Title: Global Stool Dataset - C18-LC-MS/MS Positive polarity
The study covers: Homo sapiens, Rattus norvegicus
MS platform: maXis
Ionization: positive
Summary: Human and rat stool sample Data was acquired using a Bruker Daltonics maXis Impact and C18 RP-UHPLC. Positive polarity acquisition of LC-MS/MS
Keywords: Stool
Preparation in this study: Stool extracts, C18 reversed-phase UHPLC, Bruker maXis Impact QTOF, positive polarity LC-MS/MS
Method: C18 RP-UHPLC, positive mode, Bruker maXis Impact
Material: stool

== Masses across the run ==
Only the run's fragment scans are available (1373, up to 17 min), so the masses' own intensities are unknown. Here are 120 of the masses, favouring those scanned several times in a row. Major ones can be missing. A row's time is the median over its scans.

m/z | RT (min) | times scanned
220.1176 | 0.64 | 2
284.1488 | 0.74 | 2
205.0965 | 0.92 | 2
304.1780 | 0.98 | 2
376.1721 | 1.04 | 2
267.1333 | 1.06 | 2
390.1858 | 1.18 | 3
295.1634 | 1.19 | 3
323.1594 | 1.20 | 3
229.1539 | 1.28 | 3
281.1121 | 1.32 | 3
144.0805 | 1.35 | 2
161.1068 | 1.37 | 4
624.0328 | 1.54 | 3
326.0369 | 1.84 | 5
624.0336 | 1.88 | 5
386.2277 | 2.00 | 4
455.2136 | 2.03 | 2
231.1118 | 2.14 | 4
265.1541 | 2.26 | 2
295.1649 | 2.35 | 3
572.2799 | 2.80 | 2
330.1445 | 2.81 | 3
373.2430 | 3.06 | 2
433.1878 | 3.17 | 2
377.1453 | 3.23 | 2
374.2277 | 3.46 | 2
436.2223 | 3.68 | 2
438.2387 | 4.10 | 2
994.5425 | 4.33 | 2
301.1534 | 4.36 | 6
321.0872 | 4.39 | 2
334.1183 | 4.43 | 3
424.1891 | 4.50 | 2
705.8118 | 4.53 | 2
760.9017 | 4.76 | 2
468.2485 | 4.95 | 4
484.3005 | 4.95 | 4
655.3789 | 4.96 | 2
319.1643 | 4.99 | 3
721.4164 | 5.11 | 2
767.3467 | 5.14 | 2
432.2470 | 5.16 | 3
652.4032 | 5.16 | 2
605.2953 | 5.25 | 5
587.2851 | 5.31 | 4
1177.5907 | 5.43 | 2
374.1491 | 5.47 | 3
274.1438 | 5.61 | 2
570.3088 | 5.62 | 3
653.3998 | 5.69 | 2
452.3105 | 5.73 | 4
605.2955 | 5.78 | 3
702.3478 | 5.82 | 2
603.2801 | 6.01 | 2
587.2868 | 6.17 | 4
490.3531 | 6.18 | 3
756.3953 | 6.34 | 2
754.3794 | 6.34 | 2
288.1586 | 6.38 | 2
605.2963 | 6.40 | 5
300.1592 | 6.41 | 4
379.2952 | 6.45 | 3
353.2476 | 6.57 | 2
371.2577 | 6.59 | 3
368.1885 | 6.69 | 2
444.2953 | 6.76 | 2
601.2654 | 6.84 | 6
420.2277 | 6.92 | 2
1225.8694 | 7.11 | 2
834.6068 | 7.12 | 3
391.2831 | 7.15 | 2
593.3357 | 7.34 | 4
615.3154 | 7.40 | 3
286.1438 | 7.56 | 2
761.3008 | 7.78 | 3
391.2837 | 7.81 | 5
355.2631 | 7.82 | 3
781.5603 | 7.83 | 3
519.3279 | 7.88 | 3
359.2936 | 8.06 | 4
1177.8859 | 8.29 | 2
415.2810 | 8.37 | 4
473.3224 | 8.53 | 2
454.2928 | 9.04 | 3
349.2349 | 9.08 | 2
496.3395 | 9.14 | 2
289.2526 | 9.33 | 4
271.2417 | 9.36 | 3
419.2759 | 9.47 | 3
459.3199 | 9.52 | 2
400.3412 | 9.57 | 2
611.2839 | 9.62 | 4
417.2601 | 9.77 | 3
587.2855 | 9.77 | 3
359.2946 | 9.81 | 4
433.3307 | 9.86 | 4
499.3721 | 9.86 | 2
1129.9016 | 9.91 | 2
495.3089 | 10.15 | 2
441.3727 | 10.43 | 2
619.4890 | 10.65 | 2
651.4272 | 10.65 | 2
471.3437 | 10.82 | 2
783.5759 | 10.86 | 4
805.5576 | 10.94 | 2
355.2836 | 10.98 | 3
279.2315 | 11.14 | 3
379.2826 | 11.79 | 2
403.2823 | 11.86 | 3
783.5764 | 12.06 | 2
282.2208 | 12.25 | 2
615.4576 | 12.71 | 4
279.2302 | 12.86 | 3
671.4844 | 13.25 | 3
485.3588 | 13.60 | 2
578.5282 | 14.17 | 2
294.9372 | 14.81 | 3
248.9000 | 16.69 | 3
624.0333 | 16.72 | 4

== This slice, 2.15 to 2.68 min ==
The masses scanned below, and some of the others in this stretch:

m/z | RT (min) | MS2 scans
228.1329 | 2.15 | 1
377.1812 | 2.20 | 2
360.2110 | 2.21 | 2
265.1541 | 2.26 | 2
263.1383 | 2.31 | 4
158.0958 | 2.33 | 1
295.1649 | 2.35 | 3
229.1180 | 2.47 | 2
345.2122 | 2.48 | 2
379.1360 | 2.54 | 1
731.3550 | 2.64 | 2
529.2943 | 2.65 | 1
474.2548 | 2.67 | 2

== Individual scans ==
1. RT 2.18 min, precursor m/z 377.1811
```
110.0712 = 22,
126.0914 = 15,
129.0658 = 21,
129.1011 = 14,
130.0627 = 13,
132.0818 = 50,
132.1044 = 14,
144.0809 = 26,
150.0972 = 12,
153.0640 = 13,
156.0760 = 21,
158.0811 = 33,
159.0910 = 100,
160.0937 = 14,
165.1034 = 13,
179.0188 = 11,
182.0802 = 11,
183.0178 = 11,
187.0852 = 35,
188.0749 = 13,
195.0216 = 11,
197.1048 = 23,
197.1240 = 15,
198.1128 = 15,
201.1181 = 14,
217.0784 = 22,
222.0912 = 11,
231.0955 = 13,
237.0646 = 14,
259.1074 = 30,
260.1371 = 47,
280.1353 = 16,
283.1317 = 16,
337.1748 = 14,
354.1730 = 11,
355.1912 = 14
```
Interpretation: Likely formula C18H24N4O5 ([M+H]+, ion C18H25N4O5+). A better scan would help confirm this. Confidence 0.73.
Chance of each structure for C18H24N4O5 [M+H]+: CC(NC(=O)C(Cc1c[nH]c2ccccc12)NC(=O)C(N)C(C)O)C(=O)O (0.30); other (0.70)
Assigned peaks: 110.0712 = C5H8N3+; 126.0914 = C7H12NO+; 129.0658 = C5H9N2O2+; 129.1011 = C6H13N2O+; 144.0809 = C10H10N+; 156.0760 = C6H10N3O2+; 158.0811 = C7H12NO3+; 159.0910 = C10H11N2+; 182.0802 = C9H12NO3+; 187.0852 = C11H11N2O+; 197.1048 = C10H15NO3+•; 197.1240 = C5H17N4O4+; 198.1128 = C10H16NO3+; 222.0912 = C15H12NO+; 259.1074 = C14H15N2O3+; 260.1371 = C14H18N3O2+; 283.1317 = C16H17N3O2+•; 337.1748 = C17H25N2O5+

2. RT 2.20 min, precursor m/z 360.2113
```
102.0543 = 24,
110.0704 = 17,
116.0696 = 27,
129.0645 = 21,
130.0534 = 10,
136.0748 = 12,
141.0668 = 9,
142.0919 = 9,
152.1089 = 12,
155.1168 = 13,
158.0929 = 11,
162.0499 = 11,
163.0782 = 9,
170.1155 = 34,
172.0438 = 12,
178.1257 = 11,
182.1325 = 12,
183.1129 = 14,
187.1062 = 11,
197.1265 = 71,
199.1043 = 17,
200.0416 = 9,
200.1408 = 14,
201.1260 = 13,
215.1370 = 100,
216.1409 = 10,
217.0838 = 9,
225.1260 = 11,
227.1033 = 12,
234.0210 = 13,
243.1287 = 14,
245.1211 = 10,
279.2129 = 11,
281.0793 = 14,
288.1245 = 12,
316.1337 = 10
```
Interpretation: Ion formula C16H30N3O6+; adduct and structure open. A better scan would help confirm this.

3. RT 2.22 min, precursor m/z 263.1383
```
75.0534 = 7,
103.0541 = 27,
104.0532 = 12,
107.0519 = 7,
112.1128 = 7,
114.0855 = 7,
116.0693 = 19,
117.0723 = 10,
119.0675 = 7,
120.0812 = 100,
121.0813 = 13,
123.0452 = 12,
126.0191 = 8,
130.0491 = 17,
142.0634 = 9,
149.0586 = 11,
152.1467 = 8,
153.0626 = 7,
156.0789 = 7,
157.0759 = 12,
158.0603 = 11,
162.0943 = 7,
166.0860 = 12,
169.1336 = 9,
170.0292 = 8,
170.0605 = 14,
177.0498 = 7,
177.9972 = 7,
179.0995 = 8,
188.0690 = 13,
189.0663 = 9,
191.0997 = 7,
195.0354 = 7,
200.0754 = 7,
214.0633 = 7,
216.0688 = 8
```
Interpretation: Best ion formula, uncertain: C14H19N2O3+. Confidence 0.55. Class: Carboxylic acids and derivatives.
Assigned peaks: 103.0541 = C8H7+; 116.0693 = C5H10NO2+; 120.0812 = C8H10N+; 126.0191 = C5H4NO3+; 130.0491 = C5H8NO3+; 149.0586 = C9H9O2+; 157.0759 = C10H9N2+; 158.0603 = C10H8NO+; 166.0860 = C9H12NO2+; 170.0605 = C11H8NO+; 188.0690 = C11H10NO2+

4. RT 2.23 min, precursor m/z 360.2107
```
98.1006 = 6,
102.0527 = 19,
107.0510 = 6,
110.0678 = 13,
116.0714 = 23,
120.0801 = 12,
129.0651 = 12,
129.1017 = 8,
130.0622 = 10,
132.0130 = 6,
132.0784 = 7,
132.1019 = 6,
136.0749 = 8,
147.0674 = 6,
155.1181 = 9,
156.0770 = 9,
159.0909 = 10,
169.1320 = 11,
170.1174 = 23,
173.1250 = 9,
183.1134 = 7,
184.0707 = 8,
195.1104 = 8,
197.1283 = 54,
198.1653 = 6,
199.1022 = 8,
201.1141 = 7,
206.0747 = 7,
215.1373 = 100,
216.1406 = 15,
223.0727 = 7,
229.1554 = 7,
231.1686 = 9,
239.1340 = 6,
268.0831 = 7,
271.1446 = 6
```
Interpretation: Likely formula C16H29N3O6 ([M+H]+, ion C16H30N3O6+). A better scan would help confirm this. Confidence 0.84.
Assigned peaks: 120.0801 = C8H10N+; 129.0651 = C5H9N2O2+; 129.1017 = C6H13N2O+; 132.1019 = C6H14NO2+; 136.0749 = C8H10NO+; 155.1181 = C8H15N2O+; 156.0770 = C6H10N3O2+; 159.0909 = C10H11N2+; 169.1320 = C9H17N2O+; 170.1174 = C9H16NO2+; 184.0707 = C7H10N3O3+; 197.1283 = C10H17N2O2+; 215.1373 = C10H19N2O3+; 231.1686 = C11H23N2O3+; 271.1446 = C16H19N2O2+

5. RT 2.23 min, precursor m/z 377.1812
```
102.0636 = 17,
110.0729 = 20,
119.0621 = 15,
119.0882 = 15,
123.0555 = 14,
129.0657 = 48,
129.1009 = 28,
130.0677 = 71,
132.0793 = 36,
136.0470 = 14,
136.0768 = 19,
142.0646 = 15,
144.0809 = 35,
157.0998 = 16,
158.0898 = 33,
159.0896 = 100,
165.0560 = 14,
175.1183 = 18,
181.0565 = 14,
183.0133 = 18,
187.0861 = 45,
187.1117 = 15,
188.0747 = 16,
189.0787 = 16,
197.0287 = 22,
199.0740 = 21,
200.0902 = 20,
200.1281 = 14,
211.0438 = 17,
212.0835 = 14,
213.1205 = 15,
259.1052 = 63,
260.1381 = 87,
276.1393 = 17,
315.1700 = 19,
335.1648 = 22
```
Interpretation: Best ion formula, uncertain: C18H25N4O5+.

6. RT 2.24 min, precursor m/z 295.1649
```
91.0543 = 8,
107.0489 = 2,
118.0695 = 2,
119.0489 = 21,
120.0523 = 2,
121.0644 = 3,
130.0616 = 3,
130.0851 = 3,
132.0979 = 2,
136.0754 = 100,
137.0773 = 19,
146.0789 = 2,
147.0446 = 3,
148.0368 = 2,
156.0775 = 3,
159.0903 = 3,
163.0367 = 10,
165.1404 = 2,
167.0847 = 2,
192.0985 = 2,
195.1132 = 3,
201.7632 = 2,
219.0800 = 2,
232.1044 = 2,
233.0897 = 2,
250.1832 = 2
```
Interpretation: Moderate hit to H-Tyr-Leu-OH, CC(C)CC(NC(=O)C(N)Cc1ccc(O)cc1)C(=O)O; C15H22N2O4 as [M+H]+. The formula is firmer than the structure. Ambiguous: H-Tyr-Ile-OH (CCC(C)C(NC(=O)C(N)Cc1ccc(O)cc1)C(=O)O) fits too. (Organic acids and derivatives / Carboxylic acids and derivatives).
Assigned peaks: 91.0543 = C7H7+; 119.0489 = C8H7O+; 121.0644 = C8H9O+; 130.0851 = C6H12NO2+; 136.0754 = C8H10NO+

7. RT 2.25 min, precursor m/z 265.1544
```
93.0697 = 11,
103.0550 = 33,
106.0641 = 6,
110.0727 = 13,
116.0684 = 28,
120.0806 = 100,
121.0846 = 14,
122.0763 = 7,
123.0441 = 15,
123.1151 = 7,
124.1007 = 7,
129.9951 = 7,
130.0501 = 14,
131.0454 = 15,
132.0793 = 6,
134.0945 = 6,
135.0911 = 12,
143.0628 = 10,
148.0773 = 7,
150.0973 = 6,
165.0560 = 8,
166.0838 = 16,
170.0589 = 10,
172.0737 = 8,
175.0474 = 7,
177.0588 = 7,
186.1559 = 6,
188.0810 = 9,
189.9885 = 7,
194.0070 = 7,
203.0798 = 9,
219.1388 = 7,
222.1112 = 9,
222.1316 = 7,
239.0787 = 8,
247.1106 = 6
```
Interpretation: Best ion formula, uncertain: C14H21N2O3+. Confidence 0.57. Class: Carboxylic acids and derivatives.
Assigned peaks: 93.0697 = C7H9+; 106.0641 = C7H8N+; 120.0806 = C8H10N+; 123.0441 = C7H7O2+; 130.0501 = C5H8NO3+; 131.0454 = C4H7N2O3+; 135.0911 = C8H11N2+; 170.0589 = C11H8NO+; 203.0798 = C11H11N2O2+; 222.1112 = C12H16NO3+

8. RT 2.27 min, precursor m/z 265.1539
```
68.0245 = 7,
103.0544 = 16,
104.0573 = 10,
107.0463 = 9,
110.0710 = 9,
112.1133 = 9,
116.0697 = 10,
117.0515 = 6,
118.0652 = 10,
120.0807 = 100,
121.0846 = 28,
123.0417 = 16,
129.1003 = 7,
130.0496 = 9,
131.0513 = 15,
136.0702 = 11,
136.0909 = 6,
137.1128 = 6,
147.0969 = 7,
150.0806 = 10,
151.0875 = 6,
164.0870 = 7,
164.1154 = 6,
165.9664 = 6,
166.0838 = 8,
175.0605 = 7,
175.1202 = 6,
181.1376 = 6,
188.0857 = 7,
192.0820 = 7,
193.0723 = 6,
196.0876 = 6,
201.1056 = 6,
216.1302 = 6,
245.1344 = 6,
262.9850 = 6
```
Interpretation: Likely formula C14H20N2O3 ([M+H]+, ion C14H21N2O3+). Confidence 0.78. Class: Carboxylic acids and derivatives.
Chance of each structure for C14H20N2O3 [M+H]+: 2-(butylcarbamoylamino)-3-phenylpropanoic acid, CCCCNC(=O)NC(Cc1ccccc1)C(=O)O (0.14); Phenamide, CC(C)(N)CC(=O)NC(Cc1ccccc1)C(=O)O (0.05); Phenylalanylvaline, CC(C)C(NC(=O)C(N)Cc1ccccc1)C(=O)O (0.04); 2-(butan-2-ylcarbamoylamino)-3-phenylpropanoic acid, CCC(C)NC(=O)NC(Cc1ccccc1)C(=O)O (0.03); 2-(4-aminopentanoylamino)-3-phenylpropanoic acid, CC(N)CCC(=O)NC(Cc1ccccc1)C(=O)O (0.03); other (0.71)
Assigned peaks: 103.0544 = C8H7+; 116.0697 = C5H10NO2+; 118.0652 = C8H8N+; 120.0807 = C8H10N+; 130.0496 = C5H8NO3+

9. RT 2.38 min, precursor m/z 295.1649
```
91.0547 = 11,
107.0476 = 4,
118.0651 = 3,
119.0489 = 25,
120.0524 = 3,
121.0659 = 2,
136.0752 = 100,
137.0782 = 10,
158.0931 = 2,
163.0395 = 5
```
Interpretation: Tentative: H-Tyr-Leu-OH (C15H22N2O4, [M+H]+), CC(C)CC(NC(=O)C(N)Cc1ccc(O)cc1)C(=O)O, or a close isomer. The isomer H-Tyr-Ile-OH (CCC(C)C(NC(=O)C(N)Cc1ccc(O)cc1)C(=O)O) fits about as well.
Assigned peaks: 91.0547 = C7H7+; 119.0489 = C8H7O+; 136.0752 = C8H10NO+

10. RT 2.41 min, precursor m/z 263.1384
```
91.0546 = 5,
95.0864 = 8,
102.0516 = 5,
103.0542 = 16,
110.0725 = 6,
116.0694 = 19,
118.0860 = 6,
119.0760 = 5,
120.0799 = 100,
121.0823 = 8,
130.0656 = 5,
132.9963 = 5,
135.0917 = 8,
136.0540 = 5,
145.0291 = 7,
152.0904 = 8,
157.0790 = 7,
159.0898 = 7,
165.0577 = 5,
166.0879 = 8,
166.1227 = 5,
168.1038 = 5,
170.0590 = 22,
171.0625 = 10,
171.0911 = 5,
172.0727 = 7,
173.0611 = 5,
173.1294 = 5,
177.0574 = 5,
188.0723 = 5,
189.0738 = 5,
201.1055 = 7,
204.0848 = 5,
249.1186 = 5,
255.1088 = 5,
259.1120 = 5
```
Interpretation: Likely formula C14H18N2O3 ([M+H]+, ion C14H19N2O3+). Confidence 0.80.
Assigned peaks: 91.0546 = C7H7+; 103.0542 = C8H7+; 116.0694 = C5H10NO2+; 118.0860 = C5H12NO2+; 120.0799 = C8H10N+; 130.0656 = C9H8N+; 135.0917 = C8H11N2+; 166.1227 = C10H16NO+; 170.0590 = C11H8NO+; 171.0911 = C11H11N2+

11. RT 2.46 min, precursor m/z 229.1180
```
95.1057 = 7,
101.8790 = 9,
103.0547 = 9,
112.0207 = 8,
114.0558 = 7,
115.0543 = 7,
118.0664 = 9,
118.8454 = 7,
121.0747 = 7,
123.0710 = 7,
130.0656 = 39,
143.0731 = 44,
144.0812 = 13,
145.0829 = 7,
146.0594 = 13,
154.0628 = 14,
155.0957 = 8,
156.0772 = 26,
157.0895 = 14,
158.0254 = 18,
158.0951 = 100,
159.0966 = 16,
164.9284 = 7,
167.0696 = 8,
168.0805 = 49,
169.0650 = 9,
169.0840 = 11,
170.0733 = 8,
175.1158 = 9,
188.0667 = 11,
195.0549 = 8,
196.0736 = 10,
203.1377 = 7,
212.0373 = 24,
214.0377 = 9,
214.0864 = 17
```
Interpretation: Low-mass fragments fit 158.0951 C11H12N+.

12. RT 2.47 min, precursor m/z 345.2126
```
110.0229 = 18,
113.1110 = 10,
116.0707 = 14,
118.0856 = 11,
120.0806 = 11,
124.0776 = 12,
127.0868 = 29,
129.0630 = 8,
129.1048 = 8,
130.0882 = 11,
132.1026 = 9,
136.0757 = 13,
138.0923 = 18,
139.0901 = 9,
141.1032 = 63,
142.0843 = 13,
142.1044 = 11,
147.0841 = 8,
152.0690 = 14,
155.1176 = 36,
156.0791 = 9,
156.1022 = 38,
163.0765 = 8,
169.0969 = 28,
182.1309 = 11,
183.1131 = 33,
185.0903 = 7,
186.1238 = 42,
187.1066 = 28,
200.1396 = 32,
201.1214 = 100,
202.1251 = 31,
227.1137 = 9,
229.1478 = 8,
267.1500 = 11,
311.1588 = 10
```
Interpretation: Likely formula C15H28N4O5 ([M+H]+, ion C15H29N4O5+). Confidence 0.95.
Assigned peaks: 110.0229 = C5H4NO2+; 116.0707 = C5H10NO2+; 118.0856 = C5H12NO2+; 120.0806 = C8H10N+; 127.0868 = C6H11N2O+; 136.0757 = C8H10NO+; 152.0690 = C6H8N4O+•; 155.1176 = C8H15N2O+; 156.1022 = C8H14NO2+; 169.0969 = C8H13N2O2+; 183.1131 = C9H15N2O2+; 186.1238 = C8H16N3O2+; 187.1066 = C8H15N2O3+; 200.1396 = C9H18N3O2+; 227.1137 = C9H15N4O3+

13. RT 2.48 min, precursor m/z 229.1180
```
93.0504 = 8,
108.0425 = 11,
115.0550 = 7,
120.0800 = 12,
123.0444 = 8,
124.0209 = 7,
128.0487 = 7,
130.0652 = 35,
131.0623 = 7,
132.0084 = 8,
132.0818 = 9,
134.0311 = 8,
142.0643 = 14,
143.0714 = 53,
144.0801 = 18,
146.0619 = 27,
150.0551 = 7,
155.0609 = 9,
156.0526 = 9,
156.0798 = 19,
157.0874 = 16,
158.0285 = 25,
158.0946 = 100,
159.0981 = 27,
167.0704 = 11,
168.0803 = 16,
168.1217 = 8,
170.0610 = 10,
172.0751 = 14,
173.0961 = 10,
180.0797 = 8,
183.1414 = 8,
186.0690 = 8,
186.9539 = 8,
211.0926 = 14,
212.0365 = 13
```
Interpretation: Low-mass fragments fit 167.0704 C9H11O3+, 156.0798 C11H10N+, 123.0444 C7H7O2+, 120.0800 C8H10N+.

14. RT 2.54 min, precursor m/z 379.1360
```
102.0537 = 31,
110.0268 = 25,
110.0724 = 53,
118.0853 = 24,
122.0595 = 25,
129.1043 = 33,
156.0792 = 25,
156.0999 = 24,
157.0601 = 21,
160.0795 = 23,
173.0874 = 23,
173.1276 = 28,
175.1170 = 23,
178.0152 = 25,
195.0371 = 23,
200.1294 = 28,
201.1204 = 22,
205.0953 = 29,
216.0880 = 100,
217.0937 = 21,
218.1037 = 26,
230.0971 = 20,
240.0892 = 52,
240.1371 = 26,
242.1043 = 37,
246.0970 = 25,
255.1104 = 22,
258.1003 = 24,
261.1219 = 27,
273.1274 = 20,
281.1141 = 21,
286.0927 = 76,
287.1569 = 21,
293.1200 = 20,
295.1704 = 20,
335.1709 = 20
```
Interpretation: Likely formula C15H18N6O6 ([M+H]+, ion C15H19N6O6+). A better scan would help confirm this. Confidence 0.84.
Chance of each structure for C15H18N6O6 [M+H]+: COC(=O)NC(C(=O)O)C(O)Cc1c(C)nc2n(C)c3nc[nH]c3c(=O)n12 (in silico) (0.18); other (0.82)
Assigned peaks: 102.0537 = C4H8NO2+; 118.0853 = C5H12NO2+; 122.0595 = C7H8NO+; 157.0601 = C6H9N2O3+; 195.0371 = C6H5N5O3+•; 200.1294 = C13H16N2+•; 205.0953 = C9H11N5O+•; 216.0880 = C10H10N5O+; 218.1037 = C10H12N5O+; 240.1371 = C14H16N4+•; 281.1141 = C14H13N6O+; 286.0927 = C13H12N5O3+

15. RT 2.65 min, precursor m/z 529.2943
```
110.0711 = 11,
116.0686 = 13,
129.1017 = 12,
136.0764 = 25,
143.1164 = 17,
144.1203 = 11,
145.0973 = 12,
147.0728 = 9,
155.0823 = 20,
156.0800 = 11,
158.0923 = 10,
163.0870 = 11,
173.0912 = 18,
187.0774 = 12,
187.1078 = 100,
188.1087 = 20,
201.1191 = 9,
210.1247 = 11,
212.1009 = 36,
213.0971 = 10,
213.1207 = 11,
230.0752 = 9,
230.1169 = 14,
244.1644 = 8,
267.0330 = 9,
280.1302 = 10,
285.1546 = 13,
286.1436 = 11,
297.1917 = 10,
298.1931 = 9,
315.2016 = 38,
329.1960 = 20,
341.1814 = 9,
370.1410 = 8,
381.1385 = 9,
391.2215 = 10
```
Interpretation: Low-mass fragments fit 173.0912 C7H13N2O3+, 156.0800 C11H10N+.

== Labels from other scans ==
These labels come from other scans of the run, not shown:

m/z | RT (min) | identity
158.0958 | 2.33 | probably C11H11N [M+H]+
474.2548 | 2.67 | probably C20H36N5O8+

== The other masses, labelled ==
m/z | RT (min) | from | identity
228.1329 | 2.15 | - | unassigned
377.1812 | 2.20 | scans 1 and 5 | probably C18H24N4O5 [M+H]+
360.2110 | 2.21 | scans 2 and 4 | probably C16H29N3O6 [M+H]+
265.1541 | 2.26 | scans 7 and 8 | probably C14H20N2O3 [M+H]+
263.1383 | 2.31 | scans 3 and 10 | probably C14H18N2O3 [M+H]+
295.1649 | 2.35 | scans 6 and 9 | tentatively H-Tyr-Leu-OH or an isomer, C15H22N2O4 [M+H]+
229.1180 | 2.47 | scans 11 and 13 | unassigned
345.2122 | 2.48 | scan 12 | probably C15H28N4O5 [M+H]+
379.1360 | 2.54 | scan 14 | probably C15H18N6O6 [M+H]+
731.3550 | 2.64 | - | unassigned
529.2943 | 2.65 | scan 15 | unassigned